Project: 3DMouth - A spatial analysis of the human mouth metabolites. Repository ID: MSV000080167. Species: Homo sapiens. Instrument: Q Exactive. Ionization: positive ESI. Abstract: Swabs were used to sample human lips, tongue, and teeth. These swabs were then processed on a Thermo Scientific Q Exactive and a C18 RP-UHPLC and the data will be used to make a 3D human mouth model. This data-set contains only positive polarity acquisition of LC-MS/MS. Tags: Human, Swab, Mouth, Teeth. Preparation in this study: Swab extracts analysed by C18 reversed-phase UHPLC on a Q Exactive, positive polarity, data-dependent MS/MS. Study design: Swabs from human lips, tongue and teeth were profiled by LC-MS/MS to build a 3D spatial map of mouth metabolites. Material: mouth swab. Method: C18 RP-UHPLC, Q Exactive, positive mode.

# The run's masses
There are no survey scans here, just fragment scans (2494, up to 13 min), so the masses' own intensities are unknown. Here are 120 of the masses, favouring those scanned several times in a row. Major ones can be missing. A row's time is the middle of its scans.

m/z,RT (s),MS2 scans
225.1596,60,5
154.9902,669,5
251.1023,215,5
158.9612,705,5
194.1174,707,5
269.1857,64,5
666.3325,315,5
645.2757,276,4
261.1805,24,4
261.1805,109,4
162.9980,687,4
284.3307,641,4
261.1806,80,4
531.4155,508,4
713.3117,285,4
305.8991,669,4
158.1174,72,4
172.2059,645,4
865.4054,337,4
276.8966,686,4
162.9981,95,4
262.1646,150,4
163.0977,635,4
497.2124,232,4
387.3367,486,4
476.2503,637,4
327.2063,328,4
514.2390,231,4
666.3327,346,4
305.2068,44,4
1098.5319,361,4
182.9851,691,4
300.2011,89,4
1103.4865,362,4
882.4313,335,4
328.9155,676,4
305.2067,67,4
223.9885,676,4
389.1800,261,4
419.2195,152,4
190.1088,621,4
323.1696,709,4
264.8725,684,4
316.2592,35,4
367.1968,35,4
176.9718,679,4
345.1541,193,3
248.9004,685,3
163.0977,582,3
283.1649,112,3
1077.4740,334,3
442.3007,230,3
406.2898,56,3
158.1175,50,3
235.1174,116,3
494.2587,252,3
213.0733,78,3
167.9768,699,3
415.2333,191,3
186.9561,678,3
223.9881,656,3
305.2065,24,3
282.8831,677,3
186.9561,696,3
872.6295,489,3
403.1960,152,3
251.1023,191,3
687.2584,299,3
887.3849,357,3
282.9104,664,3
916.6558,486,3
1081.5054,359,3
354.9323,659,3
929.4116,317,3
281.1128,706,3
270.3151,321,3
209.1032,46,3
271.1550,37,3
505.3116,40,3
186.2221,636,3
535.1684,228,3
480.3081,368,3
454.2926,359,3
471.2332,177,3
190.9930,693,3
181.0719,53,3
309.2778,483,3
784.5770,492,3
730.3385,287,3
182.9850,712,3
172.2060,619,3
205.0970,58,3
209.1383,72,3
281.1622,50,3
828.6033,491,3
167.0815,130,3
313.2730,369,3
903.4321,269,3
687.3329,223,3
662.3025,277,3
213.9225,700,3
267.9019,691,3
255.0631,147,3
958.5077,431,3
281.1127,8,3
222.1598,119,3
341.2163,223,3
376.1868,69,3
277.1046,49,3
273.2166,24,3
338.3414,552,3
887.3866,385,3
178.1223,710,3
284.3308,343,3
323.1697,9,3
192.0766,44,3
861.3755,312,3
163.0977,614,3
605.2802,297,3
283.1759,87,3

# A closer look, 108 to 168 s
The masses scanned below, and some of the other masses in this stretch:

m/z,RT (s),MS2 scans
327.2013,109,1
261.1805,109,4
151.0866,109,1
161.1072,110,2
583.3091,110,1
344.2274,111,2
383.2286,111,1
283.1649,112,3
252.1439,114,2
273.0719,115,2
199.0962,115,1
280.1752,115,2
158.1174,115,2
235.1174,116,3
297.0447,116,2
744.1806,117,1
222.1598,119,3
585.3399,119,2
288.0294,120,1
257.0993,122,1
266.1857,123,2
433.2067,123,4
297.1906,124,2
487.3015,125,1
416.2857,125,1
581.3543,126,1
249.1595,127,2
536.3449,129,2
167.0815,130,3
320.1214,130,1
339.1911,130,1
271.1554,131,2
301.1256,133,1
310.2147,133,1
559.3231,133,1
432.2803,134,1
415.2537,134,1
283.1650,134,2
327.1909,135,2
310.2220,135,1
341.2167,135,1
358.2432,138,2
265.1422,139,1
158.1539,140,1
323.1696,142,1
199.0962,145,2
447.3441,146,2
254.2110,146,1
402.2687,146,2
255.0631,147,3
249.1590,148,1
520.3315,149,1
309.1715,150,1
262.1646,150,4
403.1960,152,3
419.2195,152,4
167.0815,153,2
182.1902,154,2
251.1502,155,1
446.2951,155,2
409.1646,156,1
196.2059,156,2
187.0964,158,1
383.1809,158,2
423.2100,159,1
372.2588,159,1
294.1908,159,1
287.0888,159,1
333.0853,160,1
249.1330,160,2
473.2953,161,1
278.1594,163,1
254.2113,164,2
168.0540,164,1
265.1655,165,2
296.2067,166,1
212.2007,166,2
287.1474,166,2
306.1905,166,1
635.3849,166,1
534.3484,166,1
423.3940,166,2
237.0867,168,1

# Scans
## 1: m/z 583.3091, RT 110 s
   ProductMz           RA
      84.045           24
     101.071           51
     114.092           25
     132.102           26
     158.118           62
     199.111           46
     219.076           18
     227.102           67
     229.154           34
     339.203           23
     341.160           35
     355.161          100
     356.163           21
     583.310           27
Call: By mass alone: 101.071 C4H9N2O+, 84.045 C4H6NO+.

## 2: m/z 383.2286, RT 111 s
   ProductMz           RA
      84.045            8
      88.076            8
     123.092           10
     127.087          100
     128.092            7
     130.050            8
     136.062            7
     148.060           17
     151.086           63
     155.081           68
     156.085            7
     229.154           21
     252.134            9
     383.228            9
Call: Likely formula C18H30N4O5 ([M+H]+, ion C18H31N4O5+). Likely class: Polypeptides.
Annotated peaks: m/z 383.228 C18H31N4O5+ (precursor); m/z 252.134 C12H18N3O3+; m/z 229.154 C11H21N2O3+; m/z 151.086 C8H11N2O+; m/z 148.060 C5H10NO4+; m/z 130.050 C5H8NO3+; m/z 127.087 C6H11N2O+; m/z 123.092 C7H11N2+; m/z 88.076 C4H10NO+; m/z 84.045 C4H6NO+
Structure candidates for C18H30N4O5 [M+H]+, most likely first: CC(C)CC(NC(=O)C1CCCN1C(=O)C1CCCN1C(=O)CN)C(=O)O (in silico), p=0.08; CCC(C)C(NC(=O)C1CCCN1C(=O)C1CCCN1C(=O)CN)C(=O)O (in silico), p=0.08; not listed, p=0.84

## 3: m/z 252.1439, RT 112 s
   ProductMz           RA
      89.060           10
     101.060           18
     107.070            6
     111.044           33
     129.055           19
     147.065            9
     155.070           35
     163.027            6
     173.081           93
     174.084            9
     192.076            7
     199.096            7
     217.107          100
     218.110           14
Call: Composition C10H22NO6+; not identified further.
Annotated peaks: m/z 217.107 C10H17O5+ (loss of H2O + NH3); m/z 199.096 C10H15O4+ (loss of 2 H2O + NH3); m/z 173.081 C8H13O4+; m/z 147.065 C6H11O4+; m/z 129.055 C6H9O3+; m/z 111.044 C6H7O2+; m/z 107.070 C4H11O3+; m/z 101.060 C5H9O2+; m/z 89.060 C4H9O2+

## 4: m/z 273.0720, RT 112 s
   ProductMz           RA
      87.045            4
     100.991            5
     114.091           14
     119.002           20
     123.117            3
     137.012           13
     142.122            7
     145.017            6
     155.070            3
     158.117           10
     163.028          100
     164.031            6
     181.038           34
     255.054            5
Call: Ranked ion formulas (unconfirmed): C10H13N2O7+ 0.38.

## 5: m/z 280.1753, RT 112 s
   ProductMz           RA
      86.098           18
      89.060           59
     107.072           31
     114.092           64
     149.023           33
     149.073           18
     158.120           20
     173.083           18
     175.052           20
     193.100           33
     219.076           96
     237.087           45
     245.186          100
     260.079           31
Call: Ion formula probably C12H26NO6+. A better scan would help confirm this. Much of the strong signal is not assigned to this ion.

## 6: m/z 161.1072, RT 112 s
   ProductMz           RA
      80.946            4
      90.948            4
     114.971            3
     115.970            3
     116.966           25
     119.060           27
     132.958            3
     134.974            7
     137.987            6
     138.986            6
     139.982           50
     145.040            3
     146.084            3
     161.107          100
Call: Ion formula probably C10H13N2+. The call may need more than this one scan.

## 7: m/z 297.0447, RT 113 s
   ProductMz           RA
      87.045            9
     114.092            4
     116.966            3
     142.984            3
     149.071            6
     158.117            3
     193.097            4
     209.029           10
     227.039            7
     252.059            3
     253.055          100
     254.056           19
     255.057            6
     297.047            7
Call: Mass differences fit CO2 to 253.055. By mass alone: 87.045 C4H7O2+.

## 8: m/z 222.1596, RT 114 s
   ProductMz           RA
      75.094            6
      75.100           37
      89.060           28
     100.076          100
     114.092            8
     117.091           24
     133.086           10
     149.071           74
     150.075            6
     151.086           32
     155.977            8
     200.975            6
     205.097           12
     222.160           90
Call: Likely formula C12H19N3O ([M+H]+, ion C12H20N3O+). Likely class: Benzene and substituted derivatives.
Annotated peaks: m/z 222.160 C12H20N3O+ (precursor); m/z 151.086 C8H11N2O+ (loss of C4H9N); m/z 149.071 C8H9N2O+ (loss of C4H11N); m/z 114.092 C6H12NO+; m/z 100.076 C5H10NO+
Structure candidates for C12H19N3O [M+H]+, most likely first: 3-(5-amino-2-methylphenyl)-1,1-diethylurea, CCN(CC)C(=O)Nc1cc(N)ccc1C, p=0.05; 3-(3-amino-4-methylphenyl)-1,1-diethylurea, CCN(CC)C(=O)Nc1ccc(C)c(N)c1, p=0.05; 3-(3-amino-2-methylphenyl)-1,1-diethylurea, CCN(CC)C(=O)Nc1cccc(N)c1C, p=0.04; not listed, p=0.86

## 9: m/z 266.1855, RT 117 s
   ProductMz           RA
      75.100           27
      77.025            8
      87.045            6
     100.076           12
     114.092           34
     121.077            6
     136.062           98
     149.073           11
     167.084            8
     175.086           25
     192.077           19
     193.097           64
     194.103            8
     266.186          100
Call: Composition C14H24N3O2+; not identified further. A better scan would help confirm this.

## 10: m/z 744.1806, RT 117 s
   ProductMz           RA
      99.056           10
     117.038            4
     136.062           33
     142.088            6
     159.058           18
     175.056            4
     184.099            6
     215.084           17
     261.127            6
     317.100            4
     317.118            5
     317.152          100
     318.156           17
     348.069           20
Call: Composition C24H40N7O14P2S+; not identified further. Likely class: Fatty Acyls.
Annotated peaks: m/z 159.058 C6H11N2OS+; m/z 99.056 C4H7N2O+

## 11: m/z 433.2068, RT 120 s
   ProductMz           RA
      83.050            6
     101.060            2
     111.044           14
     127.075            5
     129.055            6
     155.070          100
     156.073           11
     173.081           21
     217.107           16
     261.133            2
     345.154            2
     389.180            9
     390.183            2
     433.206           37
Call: Tentatively 1,4,7,14,17,20-hexaoxacyclohexacosane-8,13,21,26-tetrone, O=C1CCCCC(=O)OCCOCCOC(=O)CCCCC(=O)OCCOCCO1 (C20H32O10, [M+H]+). Likely class: Carboxylic acids and derivatives.
Annotated peaks: m/z 433.206 C20H33O10+ (precursor); m/z 389.180 C18H29O9+ (loss of C2H4O); m/z 217.107 C10H17O5+; m/z 173.081 C8H13O4+; m/z 129.055 C6H9O3+; m/z 127.075 C7H11O2+; m/z 111.044 C6H7O2+; m/z 83.050 C5H7O+
Structure candidates for C20H32O10 [M+H]+, most likely first: 1,4,7,14,17,20-hexaoxacyclohexacosane-8,13,21,26-tetrone, O=C1CCCCC(=O)OCCOCCOC(=O)CCCCC(=O)OCCOCCO1, p=0.67; not listed, p=0.33

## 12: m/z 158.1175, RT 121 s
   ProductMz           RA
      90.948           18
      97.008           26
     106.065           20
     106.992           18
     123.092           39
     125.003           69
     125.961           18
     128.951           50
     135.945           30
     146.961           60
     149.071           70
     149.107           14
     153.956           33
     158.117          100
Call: Ion formula probably C8H16NO2+. The call may need more than this one scan. Much of the strong signal is not assigned to this ion.

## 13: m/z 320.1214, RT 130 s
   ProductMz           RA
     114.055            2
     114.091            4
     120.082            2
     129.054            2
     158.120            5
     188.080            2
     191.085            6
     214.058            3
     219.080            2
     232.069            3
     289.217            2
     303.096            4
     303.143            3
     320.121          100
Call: Composition C13H19N3NaO5+; not identified further. A better scan would help confirm this.

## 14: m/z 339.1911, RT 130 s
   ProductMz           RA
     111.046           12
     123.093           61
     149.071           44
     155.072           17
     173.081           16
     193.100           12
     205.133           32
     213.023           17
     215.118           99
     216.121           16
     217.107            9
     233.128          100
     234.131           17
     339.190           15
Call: No confident match or formula.

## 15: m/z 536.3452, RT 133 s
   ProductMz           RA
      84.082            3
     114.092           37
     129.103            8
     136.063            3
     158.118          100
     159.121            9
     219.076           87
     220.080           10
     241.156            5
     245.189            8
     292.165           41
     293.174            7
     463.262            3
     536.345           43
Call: By mass alone: 129.103 C6H13N2O+, 114.092 C6H12NO+.

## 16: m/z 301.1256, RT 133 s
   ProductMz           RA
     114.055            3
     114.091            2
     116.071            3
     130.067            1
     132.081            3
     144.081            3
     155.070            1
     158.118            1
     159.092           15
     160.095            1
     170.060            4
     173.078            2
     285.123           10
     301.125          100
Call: Composition C12H22NaO7+; not identified further. Another ion of the same compound would help confirm this.

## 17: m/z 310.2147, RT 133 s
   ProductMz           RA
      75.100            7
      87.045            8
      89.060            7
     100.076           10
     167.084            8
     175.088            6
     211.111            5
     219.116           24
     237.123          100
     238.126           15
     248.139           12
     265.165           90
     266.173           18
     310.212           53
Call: By mass alone: 100.076 C5H10NO+, 89.060 C4H9O2+, 87.045 C4H7O2+.

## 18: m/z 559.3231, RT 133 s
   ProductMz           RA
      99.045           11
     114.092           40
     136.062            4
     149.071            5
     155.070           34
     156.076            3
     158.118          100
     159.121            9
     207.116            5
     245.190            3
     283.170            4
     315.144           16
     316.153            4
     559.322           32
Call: By mass alone: 114.092 C6H12NO+, 99.045 C5H7O2+.

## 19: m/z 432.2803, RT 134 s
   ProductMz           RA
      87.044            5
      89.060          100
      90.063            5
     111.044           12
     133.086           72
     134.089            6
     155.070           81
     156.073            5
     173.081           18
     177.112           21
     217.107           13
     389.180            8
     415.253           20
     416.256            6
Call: Tentatively Nonaethylene glycol, OCCOCCOCCOCCOCCOCCOCCOCCOCCO (C18H38O10, [M+NH4]+). Likely class: Organooxygen compounds.
Annotated peaks: m/z 415.253 C18H39O10+ (loss of NH3); m/z 217.107 C10H17O5+; m/z 177.112 C8H17O4+; m/z 173.081 C8H13O4+; m/z 133.086 C6H13O3+; m/z 111.044 C6H7O2+; m/z 89.060 C4H9O2+; m/z 87.044 C4H7O2+
Structure candidates for C18H38O10 [M+NH4]+, most likely first: Nonaethylene glycol, OCCOCCOCCOCCOCCOCCOCCOCCOCCO, p=0.59; not listed, p=0.41

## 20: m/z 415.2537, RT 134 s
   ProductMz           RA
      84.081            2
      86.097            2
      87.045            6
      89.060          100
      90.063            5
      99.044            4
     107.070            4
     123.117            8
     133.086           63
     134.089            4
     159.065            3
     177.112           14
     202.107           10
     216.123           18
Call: Elutes with scan 19, and together they fit one molecule, C18H38O10, as [M+NH4]+ there and [M+H]+ here. C18H38O10, [M+H]+: Nonaethylene glycol or an isomer (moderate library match). OCCOCCOCCOCCOCCOCCOCCOCCOCCO. Belongs to Organooxygen compounds.
Annotated peaks: m/z 177.112 C8H17O4+; m/z 133.086 C6H13O3+; m/z 107.070 C4H11O3+; m/z 89.060 C4H9O2+; m/z 87.045 C4H7O2+

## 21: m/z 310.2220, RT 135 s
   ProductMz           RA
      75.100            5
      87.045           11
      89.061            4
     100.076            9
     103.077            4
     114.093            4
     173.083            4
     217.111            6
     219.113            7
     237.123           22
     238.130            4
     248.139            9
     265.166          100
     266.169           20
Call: Mass differences fit C2H7N to 265.166. By mass alone: 100.076 C5H10NO+.

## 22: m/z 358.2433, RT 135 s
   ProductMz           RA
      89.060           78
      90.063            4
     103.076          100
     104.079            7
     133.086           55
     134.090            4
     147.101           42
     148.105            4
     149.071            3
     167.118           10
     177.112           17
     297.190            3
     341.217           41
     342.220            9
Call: Likely COCCOCCOCCOCCOCCOCCOCCO (C15H32O8, [M+NH4]+). Likely class: Organooxygen compounds.
Annotated peaks: m/z 341.217 C15H33O8+ (loss of NH3); m/z 177.112 C8H17O4+; m/z 147.101 C7H15O3+ from *CCOCCOCCOC; m/z 133.086 C6H13O3+; m/z 103.076 C5H11O2+ from *CCOCCOC; m/z 89.060 C4H9O2+
Structure candidates for C15H32O8 [M+NH4]+, most likely first: COCCOCCOCCOCCOCCOCCOCCO, p=0.76; not listed, p=0.24

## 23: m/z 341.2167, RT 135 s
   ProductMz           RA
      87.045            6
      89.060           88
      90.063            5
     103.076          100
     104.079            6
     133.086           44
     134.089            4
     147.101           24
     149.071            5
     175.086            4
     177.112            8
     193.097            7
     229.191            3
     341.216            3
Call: Appears at about the same time as scan 22, and the two masses fit one molecule, C15H32O8, as [M+NH4]+ there and [M+H]+ here. [M+H]+ of C15H32O8; a weak lead is COCCOCCOCCOCCOCCOCCOCCO or something close to it. Likely class: Organooxygen compounds.
Annotated peaks: m/z 341.216 C15H33O8+ (precursor); m/z 177.112 C8H17O4+; m/z 147.101 C7H15O3+; m/z 133.086 C6H13O3+; m/z 103.076 C5H11O2+; m/z 89.060 C4H9O2+; m/z 87.045 C4H7O2+
Structure candidates for C15H32O8 [M+H]+, most likely first: COCCOCCOCCOCCOCCOCCOCCO, p=0.41; not listed, p=0.59

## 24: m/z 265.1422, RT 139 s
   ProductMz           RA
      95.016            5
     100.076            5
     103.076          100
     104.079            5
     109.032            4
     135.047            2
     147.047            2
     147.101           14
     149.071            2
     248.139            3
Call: Composition C15H21O4+; not identified further.
Annotated peaks: m/z 147.101 C7H15O3+; m/z 103.076 C5H11O2+

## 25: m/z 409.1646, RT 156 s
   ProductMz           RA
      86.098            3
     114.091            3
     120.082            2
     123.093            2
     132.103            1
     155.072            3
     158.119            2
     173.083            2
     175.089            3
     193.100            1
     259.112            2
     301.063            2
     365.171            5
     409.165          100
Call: Unassigned.

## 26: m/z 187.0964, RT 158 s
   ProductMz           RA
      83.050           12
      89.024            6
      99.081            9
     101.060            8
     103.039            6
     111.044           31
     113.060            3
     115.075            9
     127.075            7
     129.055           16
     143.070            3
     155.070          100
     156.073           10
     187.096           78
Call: Composition C9H15O4+; not identified further.
Annotated peaks: m/z 187.096 C9H15O4+ (precursor); m/z 129.055 C6H9O3+ (loss of C3H6O); m/z 127.075 C7H11O2+ (loss of C2H4O2); m/z 115.075 C6H11O2+ (loss of C3H4O2); m/z 111.044 C6H7O2+ (loss of C3H8O2); m/z 103.039 C4H7O3+ (loss of C5H8O); m/z 101.060 C5H9O2+ (loss of C4H6O2); m/z 99.081 C6H11O+ (loss of C3H4O3); m/z 89.024 C3H5O3+ (loss of C6H10O); m/z 83.050 C5H7O+

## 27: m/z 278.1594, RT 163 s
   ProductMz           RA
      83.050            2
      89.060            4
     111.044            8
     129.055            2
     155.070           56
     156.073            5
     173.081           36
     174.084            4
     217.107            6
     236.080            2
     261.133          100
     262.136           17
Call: Tentatively 1,4,7,10-tetraoxacyclohexadecane-11,16-dione, O=C1CCCCC(=O)OCCOCCOCCO1 (C12H20O6, [M+NH4]+).
Annotated peaks: m/z 261.133 C12H21O6+ (loss of NH3); m/z 217.107 C10H17O5+ (loss of C2H7NO); m/z 173.081 C8H13O4+; m/z 111.044 C6H7O2+; m/z 89.060 C4H9O2+
Structure candidates for C12H20O6 [M+NH4]+, most likely first: 1,4,7,10-tetraoxacyclohexadecane-11,16-dione, O=C1CCCCC(=O)OCCOCCOCCO1, p=0.61; not listed, p=0.39

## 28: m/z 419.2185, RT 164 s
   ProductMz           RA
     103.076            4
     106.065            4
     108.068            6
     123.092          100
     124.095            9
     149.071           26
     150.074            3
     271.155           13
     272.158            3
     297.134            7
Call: [M+H]+ of C23H26N6O2; a weak lead is Cc1ccc(NC(=O)NC(C)c2ccccn2)cc1NC(=O)NC(C)c1ccccn1 or something close to it. Likely class: Benzene and substituted derivatives.
Annotated peaks: m/z 297.134 C16H17N4O2+; m/z 271.155 C15H19N4O+; m/z 149.071 C8H9N2O+; m/z 123.092 C7H11N2+; m/z 106.065 C7H8N+; m/z 103.076 C5H11O2+

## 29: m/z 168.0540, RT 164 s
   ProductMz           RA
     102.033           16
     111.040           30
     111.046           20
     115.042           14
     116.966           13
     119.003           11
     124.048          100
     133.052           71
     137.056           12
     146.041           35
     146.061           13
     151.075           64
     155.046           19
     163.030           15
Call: By mass alone: 102.033 C7H4N+.

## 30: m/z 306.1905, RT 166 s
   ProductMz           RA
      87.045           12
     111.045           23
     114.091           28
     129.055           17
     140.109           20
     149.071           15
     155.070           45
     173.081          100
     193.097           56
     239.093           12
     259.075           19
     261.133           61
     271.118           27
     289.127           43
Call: Ion formula probably C14H28NO6+. A better scan would help confirm this.
Annotated peaks: m/z 261.133 C12H21O6+ (loss of C2H7N); m/z 173.081 C8H13O4+; m/z 129.055 C6H9O3+; m/z 111.045 C6H7O2+

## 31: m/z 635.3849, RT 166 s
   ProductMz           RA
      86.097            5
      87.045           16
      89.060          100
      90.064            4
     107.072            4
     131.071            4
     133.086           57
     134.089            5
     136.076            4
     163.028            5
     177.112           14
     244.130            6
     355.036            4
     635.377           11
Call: Likely HO-PEG14-OH, OCCOCCOCCOCCOCCOCCOCCOCCOCCOCCOCCOCCOCCOCCO (C28H58O15, [M+H]+). Likely class: Organooxygen compounds.
Annotated peaks: m/z 177.112 C8H17O4+ from *CCOCCOCCOCCO; m/z 133.086 C6H13O3+ from *CCOCCOCCO; m/z 131.071 C6H11O3+; m/z 89.060 C4H9O2+ from *CCOCCO; m/z 87.045 C4H7O2+
Structure candidates for C28H58O15 [M+H]+, most likely first: HO-PEG14-OH, OCCOCCOCCOCCOCCOCCOCCOCCOCCOCCOCCOCCOCCOCCO, p=0.81; not listed, p=0.19

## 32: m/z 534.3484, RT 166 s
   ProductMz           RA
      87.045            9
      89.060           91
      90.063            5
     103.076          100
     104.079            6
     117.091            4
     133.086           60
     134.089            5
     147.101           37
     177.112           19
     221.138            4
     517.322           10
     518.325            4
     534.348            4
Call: Likely COCCOCCOCCOCCOCCOCCOCCOCCOCCOCCOCCO (C23H48O12, [M+NH4]+). Likely class: Organooxygen compounds.
Annotated peaks: m/z 534.348 C23H52NO12+ (precursor); m/z 517.322 C23H49O12+ (loss of NH3); m/z 177.112 C8H17O4+; m/z 147.101 C7H15O3+ from *CCOCCOCCOC; m/z 133.086 C6H13O3+; m/z 117.091 C6H13O2+; m/z 103.076 C5H11O2+ from *CCOCCOC; m/z 89.060 C4H9O2+; m/z 87.045 C4H7O2+
Structure candidates for C23H48O12 [M+NH4]+, most likely first: COCCOCCOCCOCCOCCOCCOCCOCCOCCOCCOCCO, p=0.77; not listed, p=0.23

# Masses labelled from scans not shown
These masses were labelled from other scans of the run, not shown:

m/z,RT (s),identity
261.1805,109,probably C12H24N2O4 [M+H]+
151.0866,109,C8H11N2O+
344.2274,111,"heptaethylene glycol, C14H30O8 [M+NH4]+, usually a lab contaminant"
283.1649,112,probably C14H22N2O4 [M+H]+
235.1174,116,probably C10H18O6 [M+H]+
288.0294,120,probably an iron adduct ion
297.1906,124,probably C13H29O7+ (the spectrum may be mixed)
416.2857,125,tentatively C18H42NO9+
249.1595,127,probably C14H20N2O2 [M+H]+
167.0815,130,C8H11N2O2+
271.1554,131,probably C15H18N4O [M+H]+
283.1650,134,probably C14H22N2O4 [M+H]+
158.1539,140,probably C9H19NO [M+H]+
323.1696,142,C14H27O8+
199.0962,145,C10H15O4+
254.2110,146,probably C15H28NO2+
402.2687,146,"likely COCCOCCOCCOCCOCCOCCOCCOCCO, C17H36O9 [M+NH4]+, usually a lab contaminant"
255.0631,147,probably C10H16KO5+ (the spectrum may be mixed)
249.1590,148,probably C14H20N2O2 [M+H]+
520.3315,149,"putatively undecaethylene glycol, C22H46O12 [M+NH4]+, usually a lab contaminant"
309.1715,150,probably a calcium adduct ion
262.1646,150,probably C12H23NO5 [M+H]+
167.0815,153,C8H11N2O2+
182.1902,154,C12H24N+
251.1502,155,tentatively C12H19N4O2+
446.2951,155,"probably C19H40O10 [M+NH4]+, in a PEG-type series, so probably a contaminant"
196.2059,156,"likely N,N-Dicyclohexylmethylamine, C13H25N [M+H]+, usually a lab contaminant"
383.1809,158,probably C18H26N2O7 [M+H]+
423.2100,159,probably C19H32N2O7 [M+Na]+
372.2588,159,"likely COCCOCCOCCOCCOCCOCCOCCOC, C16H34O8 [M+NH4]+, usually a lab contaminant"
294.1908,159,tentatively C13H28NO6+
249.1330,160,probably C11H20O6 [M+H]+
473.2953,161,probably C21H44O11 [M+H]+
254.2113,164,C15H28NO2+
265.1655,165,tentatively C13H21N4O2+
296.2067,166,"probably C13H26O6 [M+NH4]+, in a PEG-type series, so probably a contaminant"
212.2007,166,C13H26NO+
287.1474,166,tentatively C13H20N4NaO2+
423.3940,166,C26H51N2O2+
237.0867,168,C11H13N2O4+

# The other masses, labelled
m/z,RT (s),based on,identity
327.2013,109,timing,"probably [M+H]+ of the molecule that gives 344.2274 (heptaethylene glycol), usually a lab contaminant"
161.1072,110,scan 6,tentatively C10H13N2+
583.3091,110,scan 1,unlabelled
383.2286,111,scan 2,probably C18H30N4O5 [M+H]+
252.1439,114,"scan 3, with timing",probably [M+NH4]+ of the molecule that gives 235.1174 (C10H18O6)
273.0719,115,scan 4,unlabelled
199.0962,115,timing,probably [M+H-2H2O]+ of the molecule that gives 235.1174 (C10H18O6)
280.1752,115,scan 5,tentatively C12H26NO6+ (the spectrum may be mixed)
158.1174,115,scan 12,tentatively C8H16NO2+ (the spectrum may be mixed)
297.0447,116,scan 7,unlabelled
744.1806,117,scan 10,C24H40N7O14P2S+
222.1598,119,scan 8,probably C12H19N3O [M+H]+
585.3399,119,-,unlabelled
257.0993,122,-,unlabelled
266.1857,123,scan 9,probably C14H24N3O2+
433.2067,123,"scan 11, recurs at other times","tentatively 1,4,7,14,17,20-hexaoxacyclohexacosane-8,13,21,26-tetrone, C20H32O10 [M+H]+, usually a lab contaminant (perhaps background, or a peak's tail)"
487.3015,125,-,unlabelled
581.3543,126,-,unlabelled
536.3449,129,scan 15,unlabelled
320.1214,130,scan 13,probably C13H19N3NaO5+
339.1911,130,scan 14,unlabelled
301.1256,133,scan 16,probably C12H22NaO7+
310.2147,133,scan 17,unlabelled
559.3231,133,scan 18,unlabelled
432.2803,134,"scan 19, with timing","probably [M+NH4]+ of the molecule that gives 415.2537 (tentatively Nonaethylene glycol or an isomer), usually a lab contaminant"
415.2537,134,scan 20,"tentatively Nonaethylene glycol or an isomer, C18H38O10 [M+H]+, usually a lab contaminant"
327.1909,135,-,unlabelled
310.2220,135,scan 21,unlabelled
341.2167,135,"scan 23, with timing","probably [M+H]+ of the molecule that gives 358.2432 (likely COCCOCCOCCOCCOCCOCCOCCO), usually a lab contaminant"
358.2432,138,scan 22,"likely COCCOCCOCCOCCOCCOCCOCCO, C15H32O8 [M+NH4]+, usually a lab contaminant"
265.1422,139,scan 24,C15H21O4+
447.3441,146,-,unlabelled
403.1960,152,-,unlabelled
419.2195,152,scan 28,"tentatively Cc1ccc(NC(=O)NC(C)c2ccccn2)cc1NC(=O)NC(C)c1ccccn1 or an isomer, C23H26N6O2 [M+H]+"
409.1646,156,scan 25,unlabelled
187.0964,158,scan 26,C9H15O4+
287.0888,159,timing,probably [M+K]+ of the molecule that gives 249.1330 (C11H20O6)
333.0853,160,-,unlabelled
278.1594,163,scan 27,"tentatively 1,4,7,10-tetraoxacyclohexadecane-11,16-dione, C12H20O6 [M+NH4]+, usually a lab contaminant"
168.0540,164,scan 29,unlabelled
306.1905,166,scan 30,tentatively C14H28NO6+
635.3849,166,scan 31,"likely HO-PEG14-OH, C28H58O15 [M+H]+, usually a lab contaminant"
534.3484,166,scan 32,"likely COCCOCCOCCOCCOCCOCCOCCOCCOCCOCCOCCO, C23H48O12 [M+NH4]+, usually a lab contaminant"

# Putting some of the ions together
- At 111 s, 2 masses probably come from one molecule, heptaethylene glycol (C14H30O8), usually a lab contaminant: 344.2274 [M+NH4]+ and 327.2013 [M+H]+.
- At 116 s, 3 masses probably come from one molecule, C10H18O6: 235.1174 [M+H]+, 252.1439 [M+NH4]+ and 199.0962 [M+H-2H2O]+.
- At 134 s, 2 masses probably come from one molecule, tentatively Nonaethylene glycol or an isomer (C18H38O10), usually a lab contaminant: 415.2537 [M+H]+ and 432.2803 [M+NH4]+.
- At 138 s, 2 masses probably come from one molecule, likely COCCOCCOCCOCCOCCOCCOCCO (C15H32O8), usually a lab contaminant: 358.2432 [M+NH4]+ and 341.2167 [M+H]+.
- At 160 s, 2 masses probably come from one molecule, C11H20O6: 249.1330 [M+H]+ and 287.0888 [M+K]+.